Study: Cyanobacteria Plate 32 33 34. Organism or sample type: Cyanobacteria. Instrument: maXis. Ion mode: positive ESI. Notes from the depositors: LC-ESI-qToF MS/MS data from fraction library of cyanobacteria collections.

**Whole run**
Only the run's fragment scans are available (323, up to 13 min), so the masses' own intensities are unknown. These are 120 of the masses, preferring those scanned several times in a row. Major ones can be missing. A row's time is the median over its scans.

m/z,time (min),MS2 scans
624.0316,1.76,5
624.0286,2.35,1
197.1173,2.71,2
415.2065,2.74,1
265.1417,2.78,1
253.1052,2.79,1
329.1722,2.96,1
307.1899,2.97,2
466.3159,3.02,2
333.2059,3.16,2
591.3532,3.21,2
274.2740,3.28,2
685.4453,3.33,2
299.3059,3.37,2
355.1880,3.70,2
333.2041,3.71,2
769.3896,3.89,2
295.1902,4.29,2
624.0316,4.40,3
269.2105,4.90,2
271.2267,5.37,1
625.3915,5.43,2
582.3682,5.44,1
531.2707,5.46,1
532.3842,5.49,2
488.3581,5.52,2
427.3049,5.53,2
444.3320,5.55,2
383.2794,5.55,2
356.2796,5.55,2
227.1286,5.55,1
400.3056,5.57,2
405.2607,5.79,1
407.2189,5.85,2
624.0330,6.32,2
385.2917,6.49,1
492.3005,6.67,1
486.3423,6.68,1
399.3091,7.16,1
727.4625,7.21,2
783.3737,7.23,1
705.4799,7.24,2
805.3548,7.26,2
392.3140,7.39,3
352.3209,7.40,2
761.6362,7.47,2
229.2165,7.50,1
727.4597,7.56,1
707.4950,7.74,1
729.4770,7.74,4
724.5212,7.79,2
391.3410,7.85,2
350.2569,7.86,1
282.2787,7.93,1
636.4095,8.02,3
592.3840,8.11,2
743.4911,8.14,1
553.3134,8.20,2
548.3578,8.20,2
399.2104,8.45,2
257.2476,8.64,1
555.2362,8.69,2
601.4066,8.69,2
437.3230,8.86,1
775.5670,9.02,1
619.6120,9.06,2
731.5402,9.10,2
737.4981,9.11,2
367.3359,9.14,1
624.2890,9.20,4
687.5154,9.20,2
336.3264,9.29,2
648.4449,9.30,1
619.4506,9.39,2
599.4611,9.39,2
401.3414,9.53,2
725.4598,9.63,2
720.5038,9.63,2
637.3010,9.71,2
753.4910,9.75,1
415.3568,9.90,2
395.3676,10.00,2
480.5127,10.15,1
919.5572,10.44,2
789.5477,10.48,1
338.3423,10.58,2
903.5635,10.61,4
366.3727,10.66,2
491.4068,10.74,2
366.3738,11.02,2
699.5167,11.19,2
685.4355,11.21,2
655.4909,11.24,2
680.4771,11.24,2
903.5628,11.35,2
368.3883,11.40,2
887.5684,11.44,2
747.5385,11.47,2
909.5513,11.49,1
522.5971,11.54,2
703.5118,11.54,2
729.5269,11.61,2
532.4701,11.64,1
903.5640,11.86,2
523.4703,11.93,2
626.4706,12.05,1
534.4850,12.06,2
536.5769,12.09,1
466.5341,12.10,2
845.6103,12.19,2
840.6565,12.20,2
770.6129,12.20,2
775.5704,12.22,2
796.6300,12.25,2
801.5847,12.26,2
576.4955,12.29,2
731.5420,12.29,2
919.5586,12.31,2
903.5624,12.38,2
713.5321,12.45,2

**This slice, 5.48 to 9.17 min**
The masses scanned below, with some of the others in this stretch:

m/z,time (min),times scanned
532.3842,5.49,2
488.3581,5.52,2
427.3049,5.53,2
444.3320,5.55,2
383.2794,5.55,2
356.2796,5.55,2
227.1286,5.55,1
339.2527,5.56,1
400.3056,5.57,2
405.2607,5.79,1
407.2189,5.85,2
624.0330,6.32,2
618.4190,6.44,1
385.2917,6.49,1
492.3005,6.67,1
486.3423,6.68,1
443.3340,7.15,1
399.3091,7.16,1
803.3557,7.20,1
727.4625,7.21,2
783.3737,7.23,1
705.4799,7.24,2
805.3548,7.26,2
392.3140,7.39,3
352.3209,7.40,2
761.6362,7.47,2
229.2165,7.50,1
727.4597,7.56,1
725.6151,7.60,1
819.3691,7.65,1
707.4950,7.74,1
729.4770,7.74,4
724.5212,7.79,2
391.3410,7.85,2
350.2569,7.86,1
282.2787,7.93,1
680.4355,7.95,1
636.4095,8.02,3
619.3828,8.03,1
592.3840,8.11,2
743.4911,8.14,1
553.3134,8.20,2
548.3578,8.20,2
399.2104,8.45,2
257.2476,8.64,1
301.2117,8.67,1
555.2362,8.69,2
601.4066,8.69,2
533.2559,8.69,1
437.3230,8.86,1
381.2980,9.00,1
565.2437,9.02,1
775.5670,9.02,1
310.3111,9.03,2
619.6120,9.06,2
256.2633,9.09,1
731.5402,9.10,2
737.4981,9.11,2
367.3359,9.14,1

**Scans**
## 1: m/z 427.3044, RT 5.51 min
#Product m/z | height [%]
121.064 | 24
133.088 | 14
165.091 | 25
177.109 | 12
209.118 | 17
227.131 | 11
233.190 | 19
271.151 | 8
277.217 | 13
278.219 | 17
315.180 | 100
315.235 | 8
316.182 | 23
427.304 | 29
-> [M+H]+ of C24H42O6, probably CC(C)(C)CC(C)(C)c1ccc(OCCOCCOCCOCCOCCO)cc1. Likely class: Benzene and substituted derivatives.
Candidates for C24H42O6 [M+H]+, with the chance of each:
- CC(C)(C)CC(C)(C)c1ccc(OCCOCCOCCOCCOCCO)cc1, p=72%
- other, p=28%

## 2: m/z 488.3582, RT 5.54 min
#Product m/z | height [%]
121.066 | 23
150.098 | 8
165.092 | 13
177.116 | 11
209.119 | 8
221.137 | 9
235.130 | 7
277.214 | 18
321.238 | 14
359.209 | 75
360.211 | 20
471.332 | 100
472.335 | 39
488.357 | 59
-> Precursor loses NH3 to 471.332. The ion is C26H50NO7+. A better scan would help confirm this.

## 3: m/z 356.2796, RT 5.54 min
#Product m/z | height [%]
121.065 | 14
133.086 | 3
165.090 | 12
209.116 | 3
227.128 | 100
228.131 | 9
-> Assigned product ions: 227.128 C12H19O4+, 121.065 C8H9O+. The ion is C20H38NO4+. Likely class: Benzene and substituted derivatives.

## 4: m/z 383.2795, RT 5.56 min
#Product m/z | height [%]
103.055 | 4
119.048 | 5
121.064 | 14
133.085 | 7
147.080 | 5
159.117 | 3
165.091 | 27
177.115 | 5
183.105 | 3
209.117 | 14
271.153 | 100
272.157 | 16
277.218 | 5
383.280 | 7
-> Tentatively Triton X-45(n=4), CC(C)(C)CC(C)(C)c1ccc(OCCOCCOCCOCCO)cc1 (C22H38O5, [M+H]+). Likely class: Benzene and substituted derivatives.
Candidates for C22H38O5 [M+H]+, with the chance of each:
- Triton X-45(n=4), CC(C)(C)CC(C)(C)c1ccc(OCCOCCOCCOCCO)cc1, p=69%
- CCCCCC(C)(C)c1ccc(OCCOCCOCCOCCO)cc1, p=4%
- other, p=27%

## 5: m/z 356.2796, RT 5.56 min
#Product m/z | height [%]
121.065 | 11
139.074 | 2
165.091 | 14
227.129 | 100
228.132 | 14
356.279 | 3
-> Tentatively CC(C)(C)CC(C)(C)c1ccc(OCCOCCOCCO)cc1 (C20H34O4, [M+NH4]+). Likely class: Benzene and substituted derivatives.
Candidates for C20H34O4 [M+NH4]+, with the chance of each:
- CC(C)(C)CC(C)(C)c1ccc(OCCOCCOCCO)cc1, p=63%
- CCCCCC(C)(C)c1ccc(OCCOCCOCCO)cc1, p=6%
- other, p=31%

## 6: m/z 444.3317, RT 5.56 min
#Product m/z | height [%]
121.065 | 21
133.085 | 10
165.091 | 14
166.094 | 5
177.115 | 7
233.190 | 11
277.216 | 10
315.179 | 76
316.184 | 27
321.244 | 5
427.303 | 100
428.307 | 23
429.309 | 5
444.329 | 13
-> Comes out with scan 1, and the two masses fit one molecule, C24H42O6, as [M+H]+ there and [M+NH4]+ here. Precursor loses NH3 to 427.303. [M+NH4]+ of C24H42O6, probably CC(C)(C)CC(C)(C)c1ccc(OCCOCCOCCOCCOCCO)cc1. Likely class: Benzene and substituted derivatives.
Candidates for C24H42O6 [M+NH4]+, with the chance of each:
- CC(C)(C)CC(C)(C)c1ccc(OCCOCCOCCOCCOCCO)cc1, p=75%
- CCCCCC(C)(C)c1ccc(OCCOCCOCCOCCOCCO)cc1, p=5%
- other, p=20%

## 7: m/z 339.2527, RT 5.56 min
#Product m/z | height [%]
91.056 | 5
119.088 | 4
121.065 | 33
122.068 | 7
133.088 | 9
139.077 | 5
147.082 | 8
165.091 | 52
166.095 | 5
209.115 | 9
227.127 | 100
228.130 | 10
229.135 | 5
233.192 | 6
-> Appears at about the same time as scan 5, and together they fit one molecule, C20H34O4, as [M+NH4]+ there and [M+H]+ here. So this ion is probably C20H35O4+.

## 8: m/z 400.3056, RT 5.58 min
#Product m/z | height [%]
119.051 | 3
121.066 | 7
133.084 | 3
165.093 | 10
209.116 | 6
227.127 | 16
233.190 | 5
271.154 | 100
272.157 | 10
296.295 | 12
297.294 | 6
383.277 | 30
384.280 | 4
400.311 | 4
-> Appears at about the same time as scan 4, and the two masses fit one molecule, C22H38O5, as [M+H]+ there and [M+NH4]+ here. Precursor loses NH3 to 383.277. Tentatively Triton X-45(n=4), CC(C)(C)CC(C)(C)c1ccc(OCCOCCOCCOCCO)cc1 (C22H38O5, [M+NH4]+). Likely class: Benzene and substituted derivatives.
Candidates for C22H38O5 [M+NH4]+, with the chance of each:
- Triton X-45(n=4), CC(C)(C)CC(C)(C)c1ccc(OCCOCCOCCOCCO)cc1, p=66%
- CCCCCC(C)(C)c1ccc(OCCOCCOCCOCCO)cc1, p=3%
- other, p=31%

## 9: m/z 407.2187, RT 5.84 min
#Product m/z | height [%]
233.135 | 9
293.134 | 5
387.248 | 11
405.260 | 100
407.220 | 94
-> Best ion formula, uncertain: C24H32NaO4+. A better scan would help confirm this.

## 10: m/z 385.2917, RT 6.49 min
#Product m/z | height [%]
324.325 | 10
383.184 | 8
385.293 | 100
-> The ion is C20H42NaO5+. This ion alone may not settle the call.

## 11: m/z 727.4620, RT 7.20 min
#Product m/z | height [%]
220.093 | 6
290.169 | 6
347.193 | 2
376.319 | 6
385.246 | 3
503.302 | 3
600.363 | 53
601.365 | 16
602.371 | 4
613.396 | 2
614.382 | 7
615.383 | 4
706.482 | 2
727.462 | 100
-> Best ion formula, uncertain: C38H64N4NaO8+.

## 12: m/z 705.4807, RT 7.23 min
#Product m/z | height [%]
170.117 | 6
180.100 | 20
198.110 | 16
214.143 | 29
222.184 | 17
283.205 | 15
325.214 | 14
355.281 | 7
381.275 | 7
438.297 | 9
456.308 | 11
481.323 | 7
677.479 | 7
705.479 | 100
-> C38H65N4O8+; most likely C38H64N4O8 as [M+H]+. No structure assigned. Likely class: Peptidomimetics.

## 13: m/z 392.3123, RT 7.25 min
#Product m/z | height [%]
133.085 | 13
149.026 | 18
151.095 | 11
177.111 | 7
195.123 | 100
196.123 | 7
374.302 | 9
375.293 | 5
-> Formula candidates: C19H42N3O5+, score 0.79. Top candidate: [M+H]+ of C19H41N3O5. Under C19H42N3O5+: peaks explained: 374.302 C19H40N3O4+, 195.123 C8H19O5+.

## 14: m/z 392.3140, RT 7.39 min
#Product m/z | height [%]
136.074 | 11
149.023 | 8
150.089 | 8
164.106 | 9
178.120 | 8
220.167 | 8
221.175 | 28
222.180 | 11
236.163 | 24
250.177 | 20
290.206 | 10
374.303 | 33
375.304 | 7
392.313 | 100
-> Precursor loses H2O to 374.303. Best ion formula, uncertain: C24H42NO3+. A better scan would help confirm this.

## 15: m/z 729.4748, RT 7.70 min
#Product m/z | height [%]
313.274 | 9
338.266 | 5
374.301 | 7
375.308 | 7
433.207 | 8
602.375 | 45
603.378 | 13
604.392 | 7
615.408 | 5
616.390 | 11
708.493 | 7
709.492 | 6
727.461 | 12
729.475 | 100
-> C38H66N4NaO8+; most likely C38H66N4O8 as [M+Na]+. No structure assigned. A better scan would help confirm this.

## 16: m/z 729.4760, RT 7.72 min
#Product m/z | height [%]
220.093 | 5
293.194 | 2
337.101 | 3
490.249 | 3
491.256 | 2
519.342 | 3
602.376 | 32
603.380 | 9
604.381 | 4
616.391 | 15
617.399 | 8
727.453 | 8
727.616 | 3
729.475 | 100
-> C38H66N4NaO8+; most likely C38H66N4O8 as [M+Na]+. No structure assigned. A better scan would help confirm this.

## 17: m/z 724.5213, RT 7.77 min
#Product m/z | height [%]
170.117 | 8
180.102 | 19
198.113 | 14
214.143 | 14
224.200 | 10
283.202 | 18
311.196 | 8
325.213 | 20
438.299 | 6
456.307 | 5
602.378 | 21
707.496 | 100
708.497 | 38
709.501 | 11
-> Elutes with scan 15, and together they fit one molecule, C38H66N4O8, as [M+Na]+ there and [M+NH4]+ here. The ion is then C38H70N5O8+.

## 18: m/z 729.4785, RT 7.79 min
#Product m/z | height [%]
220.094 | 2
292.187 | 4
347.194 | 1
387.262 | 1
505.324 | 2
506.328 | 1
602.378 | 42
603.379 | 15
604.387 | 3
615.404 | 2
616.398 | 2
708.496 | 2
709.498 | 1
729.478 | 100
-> Best ion formula, uncertain: C38H66N4NaO8+. A better scan would help confirm this.

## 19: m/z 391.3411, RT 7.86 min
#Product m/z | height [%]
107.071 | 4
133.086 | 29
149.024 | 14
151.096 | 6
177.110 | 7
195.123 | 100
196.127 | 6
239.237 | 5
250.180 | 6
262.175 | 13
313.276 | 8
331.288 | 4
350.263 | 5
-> Fragments: 195.123 C8H19O5+, 151.096 C6H15O4+. Tentatively 2-[2-[2-(2-tetradecoxyethoxy)ethoxy]ethoxy]ethanol, CCCCCCCCCCCCCCOCCOCCOCCOCCO or a related isomer (C22H46O5, [M+H]+). Likely class: Organooxygen compounds.

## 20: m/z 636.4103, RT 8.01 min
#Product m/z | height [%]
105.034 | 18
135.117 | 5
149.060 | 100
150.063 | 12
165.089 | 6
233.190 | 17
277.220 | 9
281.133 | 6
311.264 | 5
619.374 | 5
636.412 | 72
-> Assigned product ions: 233.190 C16H25O+, 149.060 C9H9O2+, 105.034 C7H5O+. C35H58NO9+; most likely C35H54O9 as [M+NH4]+. No structure assigned. Likely class: Benzene and substituted derivatives.
Candidates for C35H54O9 [M+NH4]+, with the chance of each:
- CC(C)(C)CC(C)(C)c1ccc(OCCOCCOCCOCCOCCOCCOCCOC(=O)c2ccccc2)cc1 (in silico), p=17%
- CCCCCCCCc1ccc(OCCOCCOCCOCCOCCOCCOCCOC(=O)c2ccccc2)cc1, p=4%
- other, p=79%

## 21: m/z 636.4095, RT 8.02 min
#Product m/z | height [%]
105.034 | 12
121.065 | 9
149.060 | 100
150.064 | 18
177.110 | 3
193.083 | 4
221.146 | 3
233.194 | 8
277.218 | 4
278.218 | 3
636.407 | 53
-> C35H58NO9+; most likely C35H54O9 as [M+NH4]+. No structure assigned. Likely class: Benzene and substituted derivatives.
Candidates for C35H54O9 [M+NH4]+, with the chance of each:
- CC(C)(C)CC(C)(C)c1ccc(OCCOCCOCCOCCOCCOCCOCCOC(=O)c2ccccc2)cc1 (in silico), p=17%
- CCCCCCCCc1ccc(OCCOCCOCCOCCOCCOCCOCCOC(=O)c2ccccc2)cc1, p=4%
- other, p=79%

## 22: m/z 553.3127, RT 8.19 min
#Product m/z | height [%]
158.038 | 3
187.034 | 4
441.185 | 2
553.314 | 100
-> The ion is C31H46NaO7+. This ion alone may not settle the call.

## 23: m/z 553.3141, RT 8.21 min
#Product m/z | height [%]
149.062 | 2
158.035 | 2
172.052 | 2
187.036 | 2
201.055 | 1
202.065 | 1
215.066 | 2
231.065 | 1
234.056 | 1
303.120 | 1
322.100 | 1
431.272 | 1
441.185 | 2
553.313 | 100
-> C31H46NaO7+; most likely C31H46O7 as [M+Na]+. No structure assigned. Likely class: Benzene and substituted derivatives. This ion alone may not settle the call.

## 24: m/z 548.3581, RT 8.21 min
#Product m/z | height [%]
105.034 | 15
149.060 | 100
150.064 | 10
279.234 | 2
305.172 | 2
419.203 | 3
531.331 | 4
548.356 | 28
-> Appears at about the same time as scan 23, and the two masses fit one molecule, C31H46O7, as [M+Na]+ there and [M+NH4]+ here. So this ion is probably C31H50NO7+.
Candidates for C31H46O7 [M+NH4]+, with the chance of each:
- CC(C)(C)CC(C)(C)c1ccc(OCCOCCOCCOCCOCCOC(=O)c2ccccc2)cc1 (in silico), p=16%
- CCCCCCCCc1ccc(OCCOCCOCCOCCOCCOC(=O)c2ccccc2)cc1, p=14%
- other, p=70%

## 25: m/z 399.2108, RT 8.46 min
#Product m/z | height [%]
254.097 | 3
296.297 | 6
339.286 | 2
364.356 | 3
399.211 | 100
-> Best ion formula, uncertain: C23H31N2O2S+.

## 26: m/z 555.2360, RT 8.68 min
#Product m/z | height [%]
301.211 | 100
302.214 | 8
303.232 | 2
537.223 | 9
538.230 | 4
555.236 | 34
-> Best ion formula, uncertain: C33H32N4NaO3+. This ion alone may not settle the call.

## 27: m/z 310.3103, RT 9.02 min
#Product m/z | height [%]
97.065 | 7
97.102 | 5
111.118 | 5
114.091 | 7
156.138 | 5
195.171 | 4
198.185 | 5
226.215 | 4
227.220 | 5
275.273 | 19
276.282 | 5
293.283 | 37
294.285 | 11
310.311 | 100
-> Precursor loses NH3 to 293.283, H2O + NH3 to 275.273. Best ion formula, uncertain: C20H40NO+.

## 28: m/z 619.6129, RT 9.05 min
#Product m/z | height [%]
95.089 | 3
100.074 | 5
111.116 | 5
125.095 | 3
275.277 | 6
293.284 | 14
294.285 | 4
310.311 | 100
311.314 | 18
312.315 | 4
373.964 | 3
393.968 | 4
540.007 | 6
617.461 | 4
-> A weak lead: FA 20:1 amide, C20H39NO, [2M+H]+. This ion alone may not settle the call.

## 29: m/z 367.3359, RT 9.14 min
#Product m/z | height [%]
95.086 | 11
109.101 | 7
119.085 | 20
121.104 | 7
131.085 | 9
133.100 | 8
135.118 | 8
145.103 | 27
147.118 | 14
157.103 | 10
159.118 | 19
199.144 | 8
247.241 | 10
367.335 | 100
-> The ion is C27H43+.

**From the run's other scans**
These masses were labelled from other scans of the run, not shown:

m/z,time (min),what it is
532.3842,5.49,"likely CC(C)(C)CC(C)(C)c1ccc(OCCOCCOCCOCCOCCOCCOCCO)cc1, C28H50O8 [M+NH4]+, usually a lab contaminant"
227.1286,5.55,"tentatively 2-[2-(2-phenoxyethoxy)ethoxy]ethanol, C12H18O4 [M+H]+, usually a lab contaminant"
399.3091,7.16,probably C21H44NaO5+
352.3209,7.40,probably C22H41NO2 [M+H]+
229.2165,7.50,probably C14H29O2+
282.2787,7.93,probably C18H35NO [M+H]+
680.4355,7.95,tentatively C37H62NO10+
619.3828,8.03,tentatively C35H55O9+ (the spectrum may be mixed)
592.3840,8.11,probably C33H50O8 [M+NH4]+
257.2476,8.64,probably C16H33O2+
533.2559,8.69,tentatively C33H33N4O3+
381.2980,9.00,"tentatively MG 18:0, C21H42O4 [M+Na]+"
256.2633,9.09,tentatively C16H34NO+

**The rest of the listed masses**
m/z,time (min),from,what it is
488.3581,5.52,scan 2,"probably C26H50NO7+, in a PEG-type series, so probably a contaminant"
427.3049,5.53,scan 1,"likely CC(C)(C)CC(C)(C)c1ccc(OCCOCCOCCOCCOCCO)cc1, C24H42O6 [M+H]+, usually a lab contaminant"
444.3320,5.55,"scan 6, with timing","probably [M+NH4]+ of the molecule that gives 427.3049 (likely CC(C)(C)CC(C)(C)c1ccc(OCCOCCOCCOCCOCCO)cc1), usually a lab contaminant"
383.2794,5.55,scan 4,"tentatively Triton X-45(n=4), C22H38O5 [M+H]+, usually a lab contaminant"
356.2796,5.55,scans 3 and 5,"tentatively CC(C)(C)CC(C)(C)c1ccc(OCCOCCOCCO)cc1, C20H34O4 [M+NH4]+, usually a lab contaminant"
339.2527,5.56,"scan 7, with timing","probably [M+H]+ of the molecule that gives 356.2796 (tentatively CC(C)(C)CC(C)(C)c1ccc(OCCOCCOCCO)cc1), usually a lab contaminant"
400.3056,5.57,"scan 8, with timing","probably [M+NH4]+ of the molecule that gives 383.2794 (tentatively Triton X-45(n=4)), usually a lab contaminant"
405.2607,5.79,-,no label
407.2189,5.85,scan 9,tentatively C24H32NaO4+
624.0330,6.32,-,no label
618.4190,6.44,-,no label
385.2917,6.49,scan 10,probably C20H42NaO5+
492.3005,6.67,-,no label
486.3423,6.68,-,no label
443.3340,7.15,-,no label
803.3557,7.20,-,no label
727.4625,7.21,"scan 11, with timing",probably [M+Na]+ of the molecule that gives 705.4799 (C38H64N4O8)
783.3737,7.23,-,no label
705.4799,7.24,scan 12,probably C38H64N4O8 [M+H]+
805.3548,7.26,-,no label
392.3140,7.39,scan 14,tentatively C24H42NO3+
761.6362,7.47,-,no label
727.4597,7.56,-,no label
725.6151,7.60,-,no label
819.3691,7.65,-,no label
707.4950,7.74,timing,probably [M+H]+ of the molecule that gives 724.5212 (C38H66N4O8)
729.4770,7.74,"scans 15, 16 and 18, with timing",probably [M+Na]+ of the molecule that gives 724.5212 (C38H66N4O8)
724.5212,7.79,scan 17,probably C38H66N4O8 [M+NH4]+
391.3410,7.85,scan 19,"tentatively 2-[2-[2-(2-tetradecoxyethoxy)ethoxy]ethoxy]ethanol or an isomer, C22H46O5 [M+H]+, usually a lab contaminant"
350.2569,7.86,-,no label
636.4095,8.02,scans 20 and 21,probably C35H54O9 [M+NH4]+
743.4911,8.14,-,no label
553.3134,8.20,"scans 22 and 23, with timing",probably [M+Na]+ of the molecule that gives 548.3578 (C31H46O7)
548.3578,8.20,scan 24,probably C31H46O7 [M+NH4]+
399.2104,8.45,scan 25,tentatively C23H31N2O2S+
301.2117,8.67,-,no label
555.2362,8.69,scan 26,tentatively C33H32N4NaO3+
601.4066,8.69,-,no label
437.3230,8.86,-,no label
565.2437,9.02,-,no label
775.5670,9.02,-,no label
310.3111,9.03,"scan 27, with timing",probably [M+H]+ of the molecule that gives 619.6120 (tentatively FA 20:1 amide)
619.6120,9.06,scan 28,"tentatively FA 20:1 amide, C20H39NO [2M+H]+"
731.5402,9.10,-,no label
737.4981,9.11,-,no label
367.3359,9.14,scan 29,C27H43+

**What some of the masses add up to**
- At 5.53 min, 2 masses probably come from one molecule, likely CC(C)(C)CC(C)(C)c1ccc(OCCOCCOCCOCCOCCO)cc1 (C24H42O6), usually a lab contaminant: 427.3049 [M+H]+ and 444.3320 [M+NH4]+.
- At 5.55 min, 2 masses probably come from one molecule, tentatively Triton X-45(n=4) (C22H38O5), usually a lab contaminant: 383.2794 [M+H]+ and 400.3056 [M+NH4]+.
- At 5.55 min, 2 masses probably come from one molecule, tentatively CC(C)(C)CC(C)(C)c1ccc(OCCOCCOCCO)cc1 (C20H34O4), usually a lab contaminant: 356.2796 [M+NH4]+ and 339.2527 [M+H]+.
- At 7.24 min, 2 masses probably come from one molecule, C38H64N4O8: 705.4799 [M+H]+ and 727.4625 [M+Na]+.
- At 7.79 min, 3 masses probably come from one molecule, C38H66N4O8: 724.5212 [M+NH4]+, 707.4950 [M+H]+ and 729.4770 [M+Na]+.
- At 8.20 min, 2 masses probably come from one molecule, C31H46O7: 548.3578 [M+NH4]+ and 553.3134 [M+Na]+.
- At 9.06 min, 2 masses probably come from one molecule, tentatively FA 20:1 amide (C20H39NO): 619.6120 [2M+H]+ and 310.3111 [M+H]+.